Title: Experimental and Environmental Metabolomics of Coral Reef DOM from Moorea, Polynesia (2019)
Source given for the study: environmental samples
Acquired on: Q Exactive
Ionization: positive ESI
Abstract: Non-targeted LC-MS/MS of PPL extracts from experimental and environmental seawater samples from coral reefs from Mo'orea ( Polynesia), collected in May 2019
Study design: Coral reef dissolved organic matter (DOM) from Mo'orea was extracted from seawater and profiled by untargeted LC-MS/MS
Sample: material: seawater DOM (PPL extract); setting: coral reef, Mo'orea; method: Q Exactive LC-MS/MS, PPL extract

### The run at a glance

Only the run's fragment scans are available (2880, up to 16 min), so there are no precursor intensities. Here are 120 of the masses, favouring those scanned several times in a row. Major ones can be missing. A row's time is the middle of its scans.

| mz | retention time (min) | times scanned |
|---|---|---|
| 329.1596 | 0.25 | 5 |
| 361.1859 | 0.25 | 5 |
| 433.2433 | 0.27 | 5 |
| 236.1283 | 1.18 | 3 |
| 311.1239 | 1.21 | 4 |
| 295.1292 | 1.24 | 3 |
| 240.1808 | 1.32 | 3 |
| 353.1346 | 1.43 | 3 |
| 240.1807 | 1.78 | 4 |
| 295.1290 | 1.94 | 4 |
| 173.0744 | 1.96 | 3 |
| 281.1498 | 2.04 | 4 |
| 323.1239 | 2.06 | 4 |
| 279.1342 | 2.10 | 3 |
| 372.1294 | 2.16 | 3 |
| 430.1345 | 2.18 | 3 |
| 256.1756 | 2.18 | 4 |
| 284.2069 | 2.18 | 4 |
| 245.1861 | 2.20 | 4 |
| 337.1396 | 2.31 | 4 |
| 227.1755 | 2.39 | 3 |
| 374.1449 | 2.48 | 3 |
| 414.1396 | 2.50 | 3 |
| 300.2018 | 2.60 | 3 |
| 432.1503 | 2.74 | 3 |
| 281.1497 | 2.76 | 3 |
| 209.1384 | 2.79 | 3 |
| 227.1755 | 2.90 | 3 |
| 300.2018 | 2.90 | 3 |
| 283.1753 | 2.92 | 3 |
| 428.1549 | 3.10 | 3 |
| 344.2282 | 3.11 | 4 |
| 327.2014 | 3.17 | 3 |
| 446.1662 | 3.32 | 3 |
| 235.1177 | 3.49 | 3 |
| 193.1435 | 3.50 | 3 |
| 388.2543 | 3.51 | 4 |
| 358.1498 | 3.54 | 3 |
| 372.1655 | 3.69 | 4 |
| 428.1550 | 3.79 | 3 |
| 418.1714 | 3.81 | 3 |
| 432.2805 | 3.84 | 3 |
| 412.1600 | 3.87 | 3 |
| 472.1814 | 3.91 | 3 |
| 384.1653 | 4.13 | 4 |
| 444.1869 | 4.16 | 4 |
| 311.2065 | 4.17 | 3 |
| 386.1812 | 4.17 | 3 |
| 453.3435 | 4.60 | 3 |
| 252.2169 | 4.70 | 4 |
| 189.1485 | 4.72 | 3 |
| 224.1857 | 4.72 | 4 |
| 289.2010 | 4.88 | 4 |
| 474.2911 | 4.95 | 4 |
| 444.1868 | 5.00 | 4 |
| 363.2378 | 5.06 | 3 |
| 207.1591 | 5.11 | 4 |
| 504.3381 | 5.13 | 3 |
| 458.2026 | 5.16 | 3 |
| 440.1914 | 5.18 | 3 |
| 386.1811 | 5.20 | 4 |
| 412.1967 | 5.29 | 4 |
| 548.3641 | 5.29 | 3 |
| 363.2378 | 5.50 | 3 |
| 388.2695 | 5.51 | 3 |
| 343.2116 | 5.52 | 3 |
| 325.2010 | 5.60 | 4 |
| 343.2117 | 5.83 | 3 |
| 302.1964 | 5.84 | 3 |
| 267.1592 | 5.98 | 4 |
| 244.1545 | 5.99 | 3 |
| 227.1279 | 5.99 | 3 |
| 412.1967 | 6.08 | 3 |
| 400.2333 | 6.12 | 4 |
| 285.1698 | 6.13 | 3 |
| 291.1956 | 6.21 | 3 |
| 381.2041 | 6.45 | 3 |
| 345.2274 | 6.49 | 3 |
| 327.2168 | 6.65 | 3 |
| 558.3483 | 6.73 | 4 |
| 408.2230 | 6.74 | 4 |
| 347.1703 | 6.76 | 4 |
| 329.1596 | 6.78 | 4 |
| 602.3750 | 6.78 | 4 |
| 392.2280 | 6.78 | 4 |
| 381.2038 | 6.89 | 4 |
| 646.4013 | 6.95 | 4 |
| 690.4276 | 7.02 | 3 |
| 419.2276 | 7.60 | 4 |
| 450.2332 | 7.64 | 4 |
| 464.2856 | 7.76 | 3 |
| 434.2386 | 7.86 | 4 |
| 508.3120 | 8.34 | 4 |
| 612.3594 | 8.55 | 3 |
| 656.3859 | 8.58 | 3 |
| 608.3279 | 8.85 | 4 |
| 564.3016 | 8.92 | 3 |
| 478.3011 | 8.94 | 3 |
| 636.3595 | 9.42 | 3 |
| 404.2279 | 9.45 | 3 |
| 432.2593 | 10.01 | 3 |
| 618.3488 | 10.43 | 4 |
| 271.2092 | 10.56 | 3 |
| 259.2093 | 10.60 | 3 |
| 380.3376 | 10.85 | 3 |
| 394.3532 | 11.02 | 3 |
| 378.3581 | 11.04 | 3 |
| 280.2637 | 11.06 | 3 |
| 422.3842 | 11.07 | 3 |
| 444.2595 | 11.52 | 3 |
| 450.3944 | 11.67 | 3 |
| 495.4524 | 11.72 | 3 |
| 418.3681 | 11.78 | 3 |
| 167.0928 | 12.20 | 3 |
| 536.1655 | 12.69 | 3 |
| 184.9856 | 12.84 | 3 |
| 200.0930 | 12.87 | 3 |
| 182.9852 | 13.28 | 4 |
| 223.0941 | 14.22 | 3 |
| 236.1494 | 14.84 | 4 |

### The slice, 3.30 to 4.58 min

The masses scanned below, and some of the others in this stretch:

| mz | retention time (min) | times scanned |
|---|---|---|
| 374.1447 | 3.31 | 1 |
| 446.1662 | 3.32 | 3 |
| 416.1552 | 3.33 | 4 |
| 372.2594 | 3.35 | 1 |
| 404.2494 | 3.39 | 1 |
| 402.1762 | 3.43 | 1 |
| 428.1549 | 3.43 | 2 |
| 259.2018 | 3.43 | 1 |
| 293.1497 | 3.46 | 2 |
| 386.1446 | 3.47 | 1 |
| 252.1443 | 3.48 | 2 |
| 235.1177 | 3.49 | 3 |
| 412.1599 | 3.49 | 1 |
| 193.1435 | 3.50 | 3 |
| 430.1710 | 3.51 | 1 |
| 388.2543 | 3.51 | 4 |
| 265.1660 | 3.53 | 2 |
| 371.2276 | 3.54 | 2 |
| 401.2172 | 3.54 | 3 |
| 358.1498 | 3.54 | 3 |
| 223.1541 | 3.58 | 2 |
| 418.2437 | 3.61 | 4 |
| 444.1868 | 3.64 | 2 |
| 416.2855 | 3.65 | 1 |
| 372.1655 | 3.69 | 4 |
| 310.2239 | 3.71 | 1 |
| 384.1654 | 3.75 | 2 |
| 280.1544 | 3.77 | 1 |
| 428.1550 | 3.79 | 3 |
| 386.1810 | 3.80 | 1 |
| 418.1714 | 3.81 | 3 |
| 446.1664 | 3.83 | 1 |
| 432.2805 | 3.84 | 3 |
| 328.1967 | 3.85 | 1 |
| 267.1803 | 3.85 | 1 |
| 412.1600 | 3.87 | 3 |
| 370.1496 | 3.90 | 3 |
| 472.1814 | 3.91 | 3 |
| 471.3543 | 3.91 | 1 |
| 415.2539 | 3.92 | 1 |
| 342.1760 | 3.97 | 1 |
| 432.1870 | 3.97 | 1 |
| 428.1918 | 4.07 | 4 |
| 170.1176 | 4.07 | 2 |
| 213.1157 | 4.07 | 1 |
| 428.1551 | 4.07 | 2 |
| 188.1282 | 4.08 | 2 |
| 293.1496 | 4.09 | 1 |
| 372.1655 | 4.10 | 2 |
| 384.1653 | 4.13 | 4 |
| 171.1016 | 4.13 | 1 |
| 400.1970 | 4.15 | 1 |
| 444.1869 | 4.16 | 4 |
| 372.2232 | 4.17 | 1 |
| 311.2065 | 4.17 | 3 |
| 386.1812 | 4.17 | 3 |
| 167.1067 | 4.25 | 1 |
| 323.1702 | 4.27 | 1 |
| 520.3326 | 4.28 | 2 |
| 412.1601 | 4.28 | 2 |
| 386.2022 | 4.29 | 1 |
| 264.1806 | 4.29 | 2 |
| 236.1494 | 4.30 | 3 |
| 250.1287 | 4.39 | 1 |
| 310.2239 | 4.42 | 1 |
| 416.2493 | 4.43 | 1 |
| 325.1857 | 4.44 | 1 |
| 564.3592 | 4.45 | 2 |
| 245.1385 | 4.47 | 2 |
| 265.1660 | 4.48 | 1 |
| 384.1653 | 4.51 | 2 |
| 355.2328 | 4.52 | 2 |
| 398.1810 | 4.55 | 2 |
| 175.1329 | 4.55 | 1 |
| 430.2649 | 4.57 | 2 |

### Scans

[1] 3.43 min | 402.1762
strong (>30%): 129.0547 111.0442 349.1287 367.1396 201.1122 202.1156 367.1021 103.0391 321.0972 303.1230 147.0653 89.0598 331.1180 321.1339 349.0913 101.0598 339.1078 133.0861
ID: Likely formula C18H24O9 ([M+NH4]+, ion C18H28NO9+). Confidence 0.96.
Peak assignments: 367.1396 = C18H23O8+; 349.1287 = C18H21O7+; 339.1078 = C16H19O8+; 331.1180 = C18H19O6+; 321.1339 = C17H21O6+; 321.0972 = C16H17O7+; 303.1230 = C17H19O5+; 201.1122 = C10H17O4+; 147.0653 = C6H11O4+; 133.0861 = C6H13O3+; 111.0442 = C6H7O2+; 103.0391 = C4H7O3+; 101.0598 = C5H9O2+; 89.0598 = C4H9O2+

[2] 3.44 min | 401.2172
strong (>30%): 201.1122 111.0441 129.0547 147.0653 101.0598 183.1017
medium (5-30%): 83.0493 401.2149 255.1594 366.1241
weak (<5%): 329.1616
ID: The ion is C20H33O8+. Confidence 1.00. Class: Carboxylic acids and derivatives.
Peak assignments: 401.2149 = C20H33O8+ precursor; 255.1594 = C14H23O4+; 201.1122 = C10H17O4+; 183.1017 = C10H15O3+; 147.0653 = C6H11O4+; 111.0441 = C6H7O2+; 101.0598 = C5H9O2+; 83.0493 = C5H7O+

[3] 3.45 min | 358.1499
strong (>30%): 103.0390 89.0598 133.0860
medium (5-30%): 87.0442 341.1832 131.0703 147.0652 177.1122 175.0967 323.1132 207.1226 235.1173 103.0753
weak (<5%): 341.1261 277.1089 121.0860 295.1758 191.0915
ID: Likely formula C16H20O8 ([M+NH4]+, ion C16H24NO8+). Confidence 0.98.
Peak assignments: 323.1132 = C16H19O7+; 235.1173 = C10H19O6+; 207.1226 = C9H19O5+; 191.0915 = C8H15O5+; 177.1122 = C8H17O4+; 175.0967 = C8H15O4+; 147.0652 = C6H11O4+; 133.0860 = C6H13O3+; 131.0703 = C6H11O3+; 121.0860 = C5H13O3+; 103.0753 = C5H11O2+; 103.0390 = C4H7O3+; 89.0598 = C4H9O2+; 87.0442 = C4H7O2+

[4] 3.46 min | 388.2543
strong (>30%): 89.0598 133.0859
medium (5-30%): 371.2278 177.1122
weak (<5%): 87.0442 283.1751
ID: Octaethylene glycol, OCCOCCOCCOCCOCCOCCOCCOCCO; C16H34O9, [M+NH4]+. No standard was run. Confidence 0.91. Class: Organooxygen compounds.
Possible structures for C16H34O9 [M+NH4]+ (probability): Octaethylene glycol, OCCOCCOCCOCCOCCOCCOCCOCCO 0.91; something else 0.09
Peak assignments: 371.2278 = C16H35O9+; 177.1122 = C8H17O4+; 133.0859 = C6H13O3+; 89.0598 = C4H9O2+; 87.0442 = C4H7O2+

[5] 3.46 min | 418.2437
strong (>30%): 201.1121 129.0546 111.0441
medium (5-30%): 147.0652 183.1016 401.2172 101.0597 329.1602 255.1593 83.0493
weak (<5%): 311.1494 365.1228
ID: The ion is C20H36NO8+. Confidence 1.00.
Peak assignments: 401.2172 = C20H33O8+; 329.1602 = C16H25O7+; 255.1593 = C14H23O4+; 201.1121 = C10H17O4+; 183.1016 = C10H15O3+; 147.0652 = C6H11O4+; 111.0441 = C6H7O2+; 101.0597 = C5H9O2+; 83.0493 = C5H7O+

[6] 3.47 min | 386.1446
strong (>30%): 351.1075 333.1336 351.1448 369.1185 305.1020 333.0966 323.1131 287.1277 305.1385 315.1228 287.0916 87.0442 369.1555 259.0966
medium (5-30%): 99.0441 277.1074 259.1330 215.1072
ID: Likely formula C17H20O9 ([M+NH4]+, ion C17H24NO9+). Confidence 0.95.
Peak assignments: 369.1185 = C17H21O9+; 351.1075 = C17H19O8+; 333.0966 = C17H17O7+; 323.1131 = C16H19O7+; 305.1020 = C16H17O6+; 287.0916 = C16H15O5+; 277.1074 = C15H17O5+; 259.1330 = C16H19O3+; 259.0966 = C15H15O4+; 215.1072 = C14H15O2+; 99.0441 = C5H7O2+; 87.0442 = C4H7O2+

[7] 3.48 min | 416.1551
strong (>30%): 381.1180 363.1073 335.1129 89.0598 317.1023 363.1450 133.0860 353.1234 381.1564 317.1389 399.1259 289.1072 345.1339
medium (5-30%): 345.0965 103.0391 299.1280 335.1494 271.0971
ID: Likely formula C18H22O10 ([M+NH4]+, ion C18H26NO10+). Confidence 0.97.
Peak assignments: 381.1180 = C18H21O9+; 363.1073 = C18H19O8+; 353.1234 = C17H21O8+; 345.0965 = C18H17O7+; 335.1129 = C17H19O7+; 317.1023 = C17H17O6+; 289.1072 = C16H17O5+; 271.0971 = C16H15O4+; 133.0860 = C6H13O3+; 103.0391 = C4H7O3+; 89.0598 = C4H9O2+

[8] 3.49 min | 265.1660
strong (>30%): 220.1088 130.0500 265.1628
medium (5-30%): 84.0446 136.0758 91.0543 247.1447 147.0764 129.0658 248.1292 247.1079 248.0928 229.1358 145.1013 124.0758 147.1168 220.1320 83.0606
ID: Losses from the precursor: C2H7N to 220.1088. Fragments with one fitting formula: 147.1168 C11H15+, 145.1013 C11H13+, 136.0758 C8H10NO+, 129.0658 C5H9N2O2+, 124.0758 C7H10NO+, 91.0543 C7H7+, 84.0446 C4H6NO+, 83.0606 C4H7N2+. Possible markers: 136.0758 (tyrosine immonium), 91.0543 (benzyl or tropylium), 84.0446 (glutamate or glutamine fragment).

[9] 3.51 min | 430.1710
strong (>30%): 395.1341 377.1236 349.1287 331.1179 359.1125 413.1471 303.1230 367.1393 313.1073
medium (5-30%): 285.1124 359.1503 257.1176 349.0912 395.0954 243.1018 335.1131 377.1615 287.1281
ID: Likely formula C19H24O10 ([M+NH4]+, ion C19H28NO10+). Confidence 0.98.
Peak assignments: 395.1341 = C19H23O9+; 377.1236 = C19H21O8+; 367.1393 = C18H23O8+; 359.1125 = C19H19O7+; 349.1287 = C18H21O7+; 349.0912 = C17H17O8+; 335.1131 = C17H19O7+; 331.1179 = C18H19O6+; 313.1073 = C18H17O5+; 303.1230 = C17H19O5+; 287.1281 = C17H19O4+; 285.1124 = C17H17O4+; 257.1176 = C16H17O3+

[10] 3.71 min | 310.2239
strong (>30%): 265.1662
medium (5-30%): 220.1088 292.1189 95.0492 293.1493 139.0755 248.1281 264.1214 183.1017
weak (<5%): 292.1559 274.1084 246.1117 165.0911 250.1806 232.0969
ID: Losses from the precursor: C2H7N to 265.1662. Fragments with one fitting formula: 95.0492 C6H7O+.

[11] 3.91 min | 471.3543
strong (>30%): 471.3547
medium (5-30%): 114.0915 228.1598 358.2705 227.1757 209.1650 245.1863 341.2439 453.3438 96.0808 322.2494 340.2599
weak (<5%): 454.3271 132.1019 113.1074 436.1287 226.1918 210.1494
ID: Tentatively NCCCCCC(=O)NCCCCCC(=O)NCCCCCC(=O)NCCCCCC(=O)O (C24H46N4O5, [M+H]+). Confidence 0.59. Class: Fatty Acyls.
Possible structures for C24H46N4O5 [M+H]+ (probability): NCCCCCC(=O)NCCCCCC(=O)NCCCCCC(=O)NCCCCCC(=O)O 0.59; something else 0.41
Peak assignments: 471.3547 = C24H47N4O5+ precursor; 454.3271 = C24H44N3O5+; 453.3438 = C24H45N4O4+; 358.2705 = C18H36N3O4+; 341.2439 = C18H33N2O4+; 340.2599 = C18H34N3O3+; 322.2494 = C18H32N3O2+; 245.1863 = C12H25N2O3+; 228.1598 = C12H22NO3+; 227.1757 = C12H23N2O2+; 226.1918 = C12H24N3O+; 210.1494 = C12H20NO2+; 209.1650 = C12H21N2O+; 132.1019 = C6H14NO2+; 114.0915 = C6H12NO+; 113.1074 = C6H13N2+; 96.0808 = C6H10N+

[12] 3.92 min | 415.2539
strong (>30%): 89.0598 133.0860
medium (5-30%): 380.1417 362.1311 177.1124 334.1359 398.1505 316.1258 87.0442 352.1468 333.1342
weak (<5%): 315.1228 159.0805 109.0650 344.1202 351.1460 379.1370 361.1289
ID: [M+H]+ of C18H38O10, probably Nonaethylene glycol, OCCOCCOCCOCCOCCOCCOCCOCCOCCO. A better scan would help confirm this. Confidence 0.77.
Possible structures for C18H38O10 [M+H]+ (probability): Nonaethylene glycol, OCCOCCOCCOCCOCCOCCOCCOCCOCCO 0.77; something else 0.23
Peak assignments: 177.1124 = C8H17O4+; 159.0805 = C11H11O+; 133.0860 = C6H13O3+; 109.0650 = C7H9O+; 89.0598 = C4H9O2+; 87.0442 = C4H7O2+

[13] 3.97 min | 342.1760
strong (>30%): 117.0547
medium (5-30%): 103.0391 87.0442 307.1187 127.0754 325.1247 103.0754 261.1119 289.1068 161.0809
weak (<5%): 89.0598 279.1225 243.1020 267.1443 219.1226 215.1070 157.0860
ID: Tentatively COC(=O)COCCOCCOCCOCCOCC(=O)O or a related isomer (C13H24O9, [M+NH4]+). Confidence 0.51. Class: Carboxylic acids and derivatives.
Possible structures for C13H24O9 [M+NH4]+ (probability): COC(=O)COCCOCCOCCOCCOCC(=O)O 0.24; something else 0.76
Peak assignments: 161.0809 = C7H13O4+; 127.0754 = C7H11O2+; 117.0547 = C5H9O3+; 103.0754 = C5H11O2+; 103.0391 = C4H7O3+; 89.0598 = C4H9O2+; 87.0442 = C4H7O2+

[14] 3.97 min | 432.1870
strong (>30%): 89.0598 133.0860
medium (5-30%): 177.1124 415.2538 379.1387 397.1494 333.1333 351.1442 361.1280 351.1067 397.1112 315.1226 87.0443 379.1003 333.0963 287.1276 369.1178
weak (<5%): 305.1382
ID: Ion formula probably C19H30NO10+. Confidence 0.81.
Peak assignments: 397.1494 = C19H25O9+; 379.1387 = C19H23O8+; 369.1178 = C17H21O9+; 361.1280 = C19H21O7+; 351.1442 = C18H23O7+; 351.1067 = C17H19O8+; 333.1333 = C18H21O6+; 333.0963 = C17H17O7+; 315.1226 = C18H19O5+; 305.1382 = C17H21O5+; 287.1276 = C17H19O4+; 177.1124 = C8H17O4+; 133.0860 = C6H13O3+; 89.0598 = C4H9O2+; 87.0443 = C4H7O2+

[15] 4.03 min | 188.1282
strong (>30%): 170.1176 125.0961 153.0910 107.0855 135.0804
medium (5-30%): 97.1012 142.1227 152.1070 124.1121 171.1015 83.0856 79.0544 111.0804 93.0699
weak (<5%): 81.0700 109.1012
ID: Tentatively 9-amino-9-oxononanoic acid, NC(=O)CCCCCCCC(=O)O (C9H17NO3, [M+H]+). Confidence 0.53. Class: Fatty Acyls.
Possible structures for C9H17NO3 [M+H]+ (probability): 9-amino-9-oxononanoic acid, NC(=O)CCCCCCCC(=O)O 0.53; 8-amino-7-oxononanoic acid, CC(N)C(=O)CCCCCC(=O)O 0.07; 8-amino-2-methyl-8-oxooctanoic acid, CC(CCCCCC(N)=O)C(=O)O 0.05; something else 0.35
Peak assignments: 171.1015 = C9H15O3+; 170.1176 = C9H16NO2+; 153.0910 = C9H13O2+; 152.1070 = C9H14NO+; 142.1227 = C8H16NO+; 135.0804 = C9H11O+; 125.0961 = C8H13O+; 124.1121 = C8H14N+; 111.0804 = C7H11O+; 107.0855 = C8H11+; 97.1012 = C7H13+; 93.0699 = C7H9+; 83.0856 = C6H11+; 81.0700 = C6H9+; 79.0544 = C6H7+

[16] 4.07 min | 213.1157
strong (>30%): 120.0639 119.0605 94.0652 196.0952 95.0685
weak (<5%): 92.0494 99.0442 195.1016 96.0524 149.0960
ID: Fragments with one fitting formula: 94.0652 C6H8N+.

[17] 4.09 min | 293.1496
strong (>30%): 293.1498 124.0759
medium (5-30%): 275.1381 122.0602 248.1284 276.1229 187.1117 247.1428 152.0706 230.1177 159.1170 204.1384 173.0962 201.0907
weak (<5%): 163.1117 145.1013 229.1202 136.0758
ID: Likely formula C15H20N2O4 ([M+H]+, ion C15H21N2O4+). Confidence 0.88.
Peak assignments: 293.1498 = C15H21N2O4+ precursor; 276.1229 = C15H18NO4+; 248.1284 = C14H18NO3+; 230.1177 = C14H16NO2+; 204.1384 = C13H18NO+; 201.0907 = C13H13O2+; 187.1117 = C13H15O+; 173.0962 = C12H13O+; 163.1117 = C11H15O+; 159.1170 = C12H15+; 152.0706 = C8H10NO2+; 145.1013 = C11H13+; 136.0758 = C8H10NO+; 124.0759 = C7H10NO+; 122.0602 = C7H8NO+

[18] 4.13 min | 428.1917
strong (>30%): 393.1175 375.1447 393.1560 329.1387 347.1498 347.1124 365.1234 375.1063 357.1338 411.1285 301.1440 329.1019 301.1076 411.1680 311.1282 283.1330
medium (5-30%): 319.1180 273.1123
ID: The ion is C20H30NO9+. Confidence 1.00.
Peak assignments: 393.1560 = C20H25O8+; 375.1447 = C20H23O7+; 365.1234 = C18H21O8+; 357.1338 = C20H21O6+; 347.1498 = C19H23O6+; 347.1124 = C18H19O7+; 329.1387 = C19H21O5+; 329.1019 = C18H17O6+; 319.1180 = C17H19O6+; 311.1282 = C19H19O4+; 301.1440 = C18H21O4+; 301.1076 = C17H17O5+; 283.1330 = C18H19O3+

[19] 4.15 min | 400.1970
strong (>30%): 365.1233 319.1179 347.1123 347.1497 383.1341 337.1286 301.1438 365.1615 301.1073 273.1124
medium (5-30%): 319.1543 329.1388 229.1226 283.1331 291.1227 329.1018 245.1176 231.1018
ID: Likely formula C19H26O8 ([M+NH4]+, ion C19H30NO8+). Confidence 0.94.
Peak assignments: 347.1497 = C19H23O6+; 337.1286 = C17H21O7+; 329.1388 = C19H21O5+; 319.1543 = C18H23O5+; 319.1179 = C17H19O6+; 301.1438 = C18H21O4+; 301.1073 = C17H17O5+; 291.1227 = C16H19O5+; 283.1331 = C18H19O3+; 273.1124 = C16H17O4+

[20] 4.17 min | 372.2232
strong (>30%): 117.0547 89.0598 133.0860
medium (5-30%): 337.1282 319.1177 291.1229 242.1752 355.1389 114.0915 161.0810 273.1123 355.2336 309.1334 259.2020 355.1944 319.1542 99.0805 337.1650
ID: Tentatively COC(=O)COCCOCCOCCOCCOCCOCCO or a related isomer (C15H30O9, [M+NH4]+). Confidence 0.51. Class: Carboxylic acids and derivatives.
Possible structures for C15H30O9 [M+NH4]+ (probability): COC(=O)COCCOCCOCCOCCOCCOCCO 0.17; O=C(O)CCOCCOCCOCCOCCOCCOCCO 0.04; something else 0.79
Peak assignments: 242.1752 = C13H24NO3+; 161.0810 = C7H13O4+; 133.0860 = C6H13O3+; 117.0547 = C5H9O3+; 99.0805 = C6H11O+; 89.0598 = C4H9O2+

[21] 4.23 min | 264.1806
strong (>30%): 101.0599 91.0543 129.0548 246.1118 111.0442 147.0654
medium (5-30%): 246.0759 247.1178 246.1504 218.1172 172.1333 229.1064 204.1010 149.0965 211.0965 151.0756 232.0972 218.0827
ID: Ion formula probably C12H26NO5+. Confidence 0.75.
Peak assignments: 172.1333 = C9H18NO2+; 151.0756 = C9H11O2+; 149.0965 = C10H13O+; 147.0654 = C6H11O4+; 111.0442 = C6H7O2+; 101.0599 = C5H9O2+; 91.0543 = C7H7+

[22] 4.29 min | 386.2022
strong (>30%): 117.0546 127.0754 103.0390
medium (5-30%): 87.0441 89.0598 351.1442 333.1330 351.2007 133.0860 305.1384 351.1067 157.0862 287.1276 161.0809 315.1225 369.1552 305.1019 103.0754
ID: Ion formula probably C15H32NO10+. Confidence 0.64.
Peak assignments: 161.0809 = C7H13O4+; 157.0862 = C8H13O3+; 133.0860 = C6H13O3+; 127.0754 = C7H11O2+; 117.0546 = C5H9O3+; 103.0754 = C5H11O2+; 103.0390 = C4H7O3+; 89.0598 = C4H9O2+; 87.0441 = C4H7O2+

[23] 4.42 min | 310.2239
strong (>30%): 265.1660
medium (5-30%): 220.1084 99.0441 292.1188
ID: Losses from the precursor: C2H7N to 265.1660. Fragments with one fitting formula: 99.0441 C5H7O2+.

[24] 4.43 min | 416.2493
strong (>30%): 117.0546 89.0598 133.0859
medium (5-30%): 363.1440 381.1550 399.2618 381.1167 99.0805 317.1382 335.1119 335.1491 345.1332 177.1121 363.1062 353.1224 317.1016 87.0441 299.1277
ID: Tentatively COC(=O)COCCOCCOCCOCCOCCOCCOCCO or a related isomer (C17H34O10, [M+NH4]+). Confidence 0.52.
Possible structures for C17H34O10 [M+NH4]+ (probability): COC(=O)COCCOCCOCCOCCOCCOCCOCCO 0.38; something else 0.62
Peak assignments: 177.1121 = C8H17O4+; 133.0859 = C6H13O3+; 117.0546 = C5H9O3+; 99.0805 = C6H11O+; 89.0598 = C4H9O2+; 87.0441 = C4H7O2+

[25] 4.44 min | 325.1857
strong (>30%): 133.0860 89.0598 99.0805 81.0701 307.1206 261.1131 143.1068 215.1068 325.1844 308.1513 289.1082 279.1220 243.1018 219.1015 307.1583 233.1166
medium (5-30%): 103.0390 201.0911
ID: Likely formula C14H28O8 ([M+H]+, ion C14H29O8+). Confidence 0.89.
Peak assignments: 325.1844 = C14H29O8+ precursor; 143.1068 = C8H15O2+; 133.0860 = C6H13O3+; 103.0390 = C4H7O3+; 99.0805 = C6H11O+; 89.0598 = C4H9O2+; 81.0701 = C6H9+

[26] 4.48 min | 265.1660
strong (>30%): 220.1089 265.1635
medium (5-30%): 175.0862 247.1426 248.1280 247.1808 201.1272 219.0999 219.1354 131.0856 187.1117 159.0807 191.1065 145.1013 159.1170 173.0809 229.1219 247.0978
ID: Ion formula probably C12H25O6+. A better scan would help confirm this. Some main peaks are unassigned, so the spectrum may be mixed.

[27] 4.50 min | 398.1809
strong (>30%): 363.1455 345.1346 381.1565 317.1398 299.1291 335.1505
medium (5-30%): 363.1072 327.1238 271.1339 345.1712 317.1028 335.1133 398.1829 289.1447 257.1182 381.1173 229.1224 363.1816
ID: Likely formula C19H24O8 ([M+NH4]+, ion C19H28NO8+).

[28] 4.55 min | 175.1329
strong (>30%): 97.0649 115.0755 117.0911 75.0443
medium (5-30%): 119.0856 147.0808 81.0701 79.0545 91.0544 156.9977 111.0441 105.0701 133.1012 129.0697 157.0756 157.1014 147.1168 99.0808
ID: Likely formula C9H18O3 ([M+H]+, ion C9H19O3+). Confidence 0.86.
Peak assignments: 117.0911 = C6H13O2+; 115.0755 = C6H11O2+; 105.0701 = C8H9+; 99.0808 = C6H11O+; 97.0649 = C6H9O+; 91.0544 = C7H7+; 81.0701 = C6H9+; 79.0545 = C6H7+; 75.0443 = C3H7O2+

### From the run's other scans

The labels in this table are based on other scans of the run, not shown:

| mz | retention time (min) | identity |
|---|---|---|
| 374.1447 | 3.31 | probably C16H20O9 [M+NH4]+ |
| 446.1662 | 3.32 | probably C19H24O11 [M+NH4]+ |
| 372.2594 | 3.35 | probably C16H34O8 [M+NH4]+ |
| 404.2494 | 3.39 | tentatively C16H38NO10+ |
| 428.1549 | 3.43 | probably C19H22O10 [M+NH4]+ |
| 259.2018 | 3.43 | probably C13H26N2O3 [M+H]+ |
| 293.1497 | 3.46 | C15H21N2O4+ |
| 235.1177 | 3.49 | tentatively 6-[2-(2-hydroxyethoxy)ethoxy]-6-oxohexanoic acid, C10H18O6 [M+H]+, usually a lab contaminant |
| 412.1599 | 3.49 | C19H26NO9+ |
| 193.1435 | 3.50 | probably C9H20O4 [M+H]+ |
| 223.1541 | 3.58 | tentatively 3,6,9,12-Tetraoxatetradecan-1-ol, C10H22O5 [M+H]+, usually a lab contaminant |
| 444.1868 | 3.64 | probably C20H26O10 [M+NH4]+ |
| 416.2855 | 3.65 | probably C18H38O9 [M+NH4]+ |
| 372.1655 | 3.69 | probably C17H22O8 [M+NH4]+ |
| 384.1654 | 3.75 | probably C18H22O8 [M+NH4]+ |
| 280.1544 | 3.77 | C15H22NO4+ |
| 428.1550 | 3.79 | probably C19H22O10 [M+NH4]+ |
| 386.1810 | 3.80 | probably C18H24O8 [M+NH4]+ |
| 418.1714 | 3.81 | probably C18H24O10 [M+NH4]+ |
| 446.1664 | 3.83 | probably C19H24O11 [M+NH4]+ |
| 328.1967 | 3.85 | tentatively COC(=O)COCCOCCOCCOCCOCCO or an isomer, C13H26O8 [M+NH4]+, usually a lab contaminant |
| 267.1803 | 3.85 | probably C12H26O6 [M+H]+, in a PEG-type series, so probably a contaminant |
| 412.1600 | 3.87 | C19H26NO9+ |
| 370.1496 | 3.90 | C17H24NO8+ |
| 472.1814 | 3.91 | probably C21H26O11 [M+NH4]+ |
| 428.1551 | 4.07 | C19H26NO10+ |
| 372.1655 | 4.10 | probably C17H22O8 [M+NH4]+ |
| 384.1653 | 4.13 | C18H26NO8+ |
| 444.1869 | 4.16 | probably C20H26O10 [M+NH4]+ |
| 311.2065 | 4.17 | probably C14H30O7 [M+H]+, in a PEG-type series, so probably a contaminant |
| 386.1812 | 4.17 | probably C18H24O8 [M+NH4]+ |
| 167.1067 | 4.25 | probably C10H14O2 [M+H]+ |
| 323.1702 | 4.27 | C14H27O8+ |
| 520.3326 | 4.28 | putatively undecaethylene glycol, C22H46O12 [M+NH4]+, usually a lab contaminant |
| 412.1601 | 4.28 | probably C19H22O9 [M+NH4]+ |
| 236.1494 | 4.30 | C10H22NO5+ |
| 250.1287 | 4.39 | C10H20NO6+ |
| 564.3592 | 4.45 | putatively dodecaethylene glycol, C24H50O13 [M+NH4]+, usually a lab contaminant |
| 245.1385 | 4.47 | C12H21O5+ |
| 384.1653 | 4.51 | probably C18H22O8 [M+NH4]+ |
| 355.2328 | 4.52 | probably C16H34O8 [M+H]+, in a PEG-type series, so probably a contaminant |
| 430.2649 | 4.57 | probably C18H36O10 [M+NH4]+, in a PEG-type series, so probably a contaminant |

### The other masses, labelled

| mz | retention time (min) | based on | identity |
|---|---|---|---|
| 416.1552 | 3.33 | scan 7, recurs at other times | probably C18H22O10 [M+NH4]+ (perhaps background, or a peak's tail) |
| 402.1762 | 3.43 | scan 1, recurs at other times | probably C18H24O9 [M+NH4]+ (perhaps background, or a peak's tail) |
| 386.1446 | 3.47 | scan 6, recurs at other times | probably C17H20O9 [M+NH4]+ (perhaps background, or a peak's tail) |
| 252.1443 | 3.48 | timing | probably [M+NH4]+ of the molecule that gives 235.1177 (C10H18O6), usually a lab contaminant |
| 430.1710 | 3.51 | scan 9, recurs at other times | probably C19H24O10 [M+NH4]+ (perhaps background, or a peak's tail) |
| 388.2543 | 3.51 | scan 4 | Octaethylene glycol, C16H34O9 [M+NH4]+, usually a lab contaminant |
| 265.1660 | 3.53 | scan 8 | unknown |
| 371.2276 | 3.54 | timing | probably [M+H]+ of the molecule that gives 388.2543 (Octaethylene glycol), usually a lab contaminant |
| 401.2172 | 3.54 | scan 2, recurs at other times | C20H33O8+ (perhaps background, or a peak's tail) |
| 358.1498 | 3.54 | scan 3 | probably C16H20O8 [M+NH4]+ |
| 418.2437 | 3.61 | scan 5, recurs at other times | C20H36NO8+ (perhaps background, or a peak's tail) |
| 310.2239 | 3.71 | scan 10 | unknown |
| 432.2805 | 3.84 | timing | probably [M+NH4]+ of the molecule that gives 415.2539 (likely Nonaethylene glycol), usually a lab contaminant |
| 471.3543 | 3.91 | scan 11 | tentatively NCCCCCC(=O)NCCCCCC(=O)NCCCCCC(=O)NCCCCCC(=O)O, C24H46N4O5 [M+H]+, usually a lab contaminant |
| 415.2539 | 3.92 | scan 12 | likely Nonaethylene glycol, C18H38O10 [M+H]+, usually a lab contaminant |
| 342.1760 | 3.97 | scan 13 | tentatively COC(=O)COCCOCCOCCOCCOCC(=O)O or an isomer, C13H24O9 [M+NH4]+, usually a lab contaminant |
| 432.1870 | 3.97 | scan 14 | tentatively C19H30NO10+ |
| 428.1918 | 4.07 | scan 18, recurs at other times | C20H30NO9+ (perhaps background, or a peak's tail) |
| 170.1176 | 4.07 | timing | probably [M+H-H2O]+ of the molecule that gives 188.1282 (tentatively 9-amino-9-oxononanoic acid) |
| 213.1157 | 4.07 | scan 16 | unknown |
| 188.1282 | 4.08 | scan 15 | tentatively 9-amino-9-oxononanoic acid, C9H17NO3 [M+H]+ |
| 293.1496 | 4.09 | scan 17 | probably C15H20N2O4 [M+H]+ |
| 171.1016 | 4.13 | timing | probably [M+H-NH3]+ of the molecule that gives 188.1282 (tentatively 9-amino-9-oxononanoic acid) |
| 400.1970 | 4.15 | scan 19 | probably C19H26O8 [M+NH4]+ |
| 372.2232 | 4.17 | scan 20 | tentatively COC(=O)COCCOCCOCCOCCOCCOCCO or an isomer, C15H30O9 [M+NH4]+, usually a lab contaminant |
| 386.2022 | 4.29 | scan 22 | tentatively C15H32NO10+ |
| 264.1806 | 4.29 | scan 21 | tentatively C12H26NO5+ |
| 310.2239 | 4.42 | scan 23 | unknown |
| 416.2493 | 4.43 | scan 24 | tentatively COC(=O)COCCOCCOCCOCCOCCOCCOCCO or an isomer, C17H34O10 [M+NH4]+, usually a lab contaminant |
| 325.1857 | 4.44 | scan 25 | probably C14H28O8 [M+H]+ |
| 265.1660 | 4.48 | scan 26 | tentatively C12H25O6+ (the spectrum may be mixed) |
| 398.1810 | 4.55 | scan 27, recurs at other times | probably C19H24O8 [M+NH4]+ (perhaps background, or a peak's tail) |
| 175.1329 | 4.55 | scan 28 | probably C9H18O3 [M+H]+ |

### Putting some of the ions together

- At 3.49 min, 2 masses probably come from one molecule, tentatively 6-[2-(2-hydroxyethoxy)ethoxy]-6-oxohexanoic acid (C10H18O6), usually a lab contaminant: 235.1177 [M+H]+ and 252.1443 [M+NH4]+.
- At 3.51 min, 2 masses probably come from one molecule, Octaethylene glycol (C16H34O9), usually a lab contaminant: 388.2543 [M+NH4]+ and 371.2276 [M+H]+.
- At 3.92 min, 2 masses probably come from one molecule, likely Nonaethylene glycol (C18H38O10), usually a lab contaminant: 415.2539 [M+H]+ and 432.2805 [M+NH4]+.
- At 4.08 min, 3 masses probably come from one molecule, tentatively 9-amino-9-oxononanoic acid (C9H17NO3): 188.1282 [M+H]+, 170.1176 [M+H-H2O]+ and 171.1016 [M+H-NH3]+.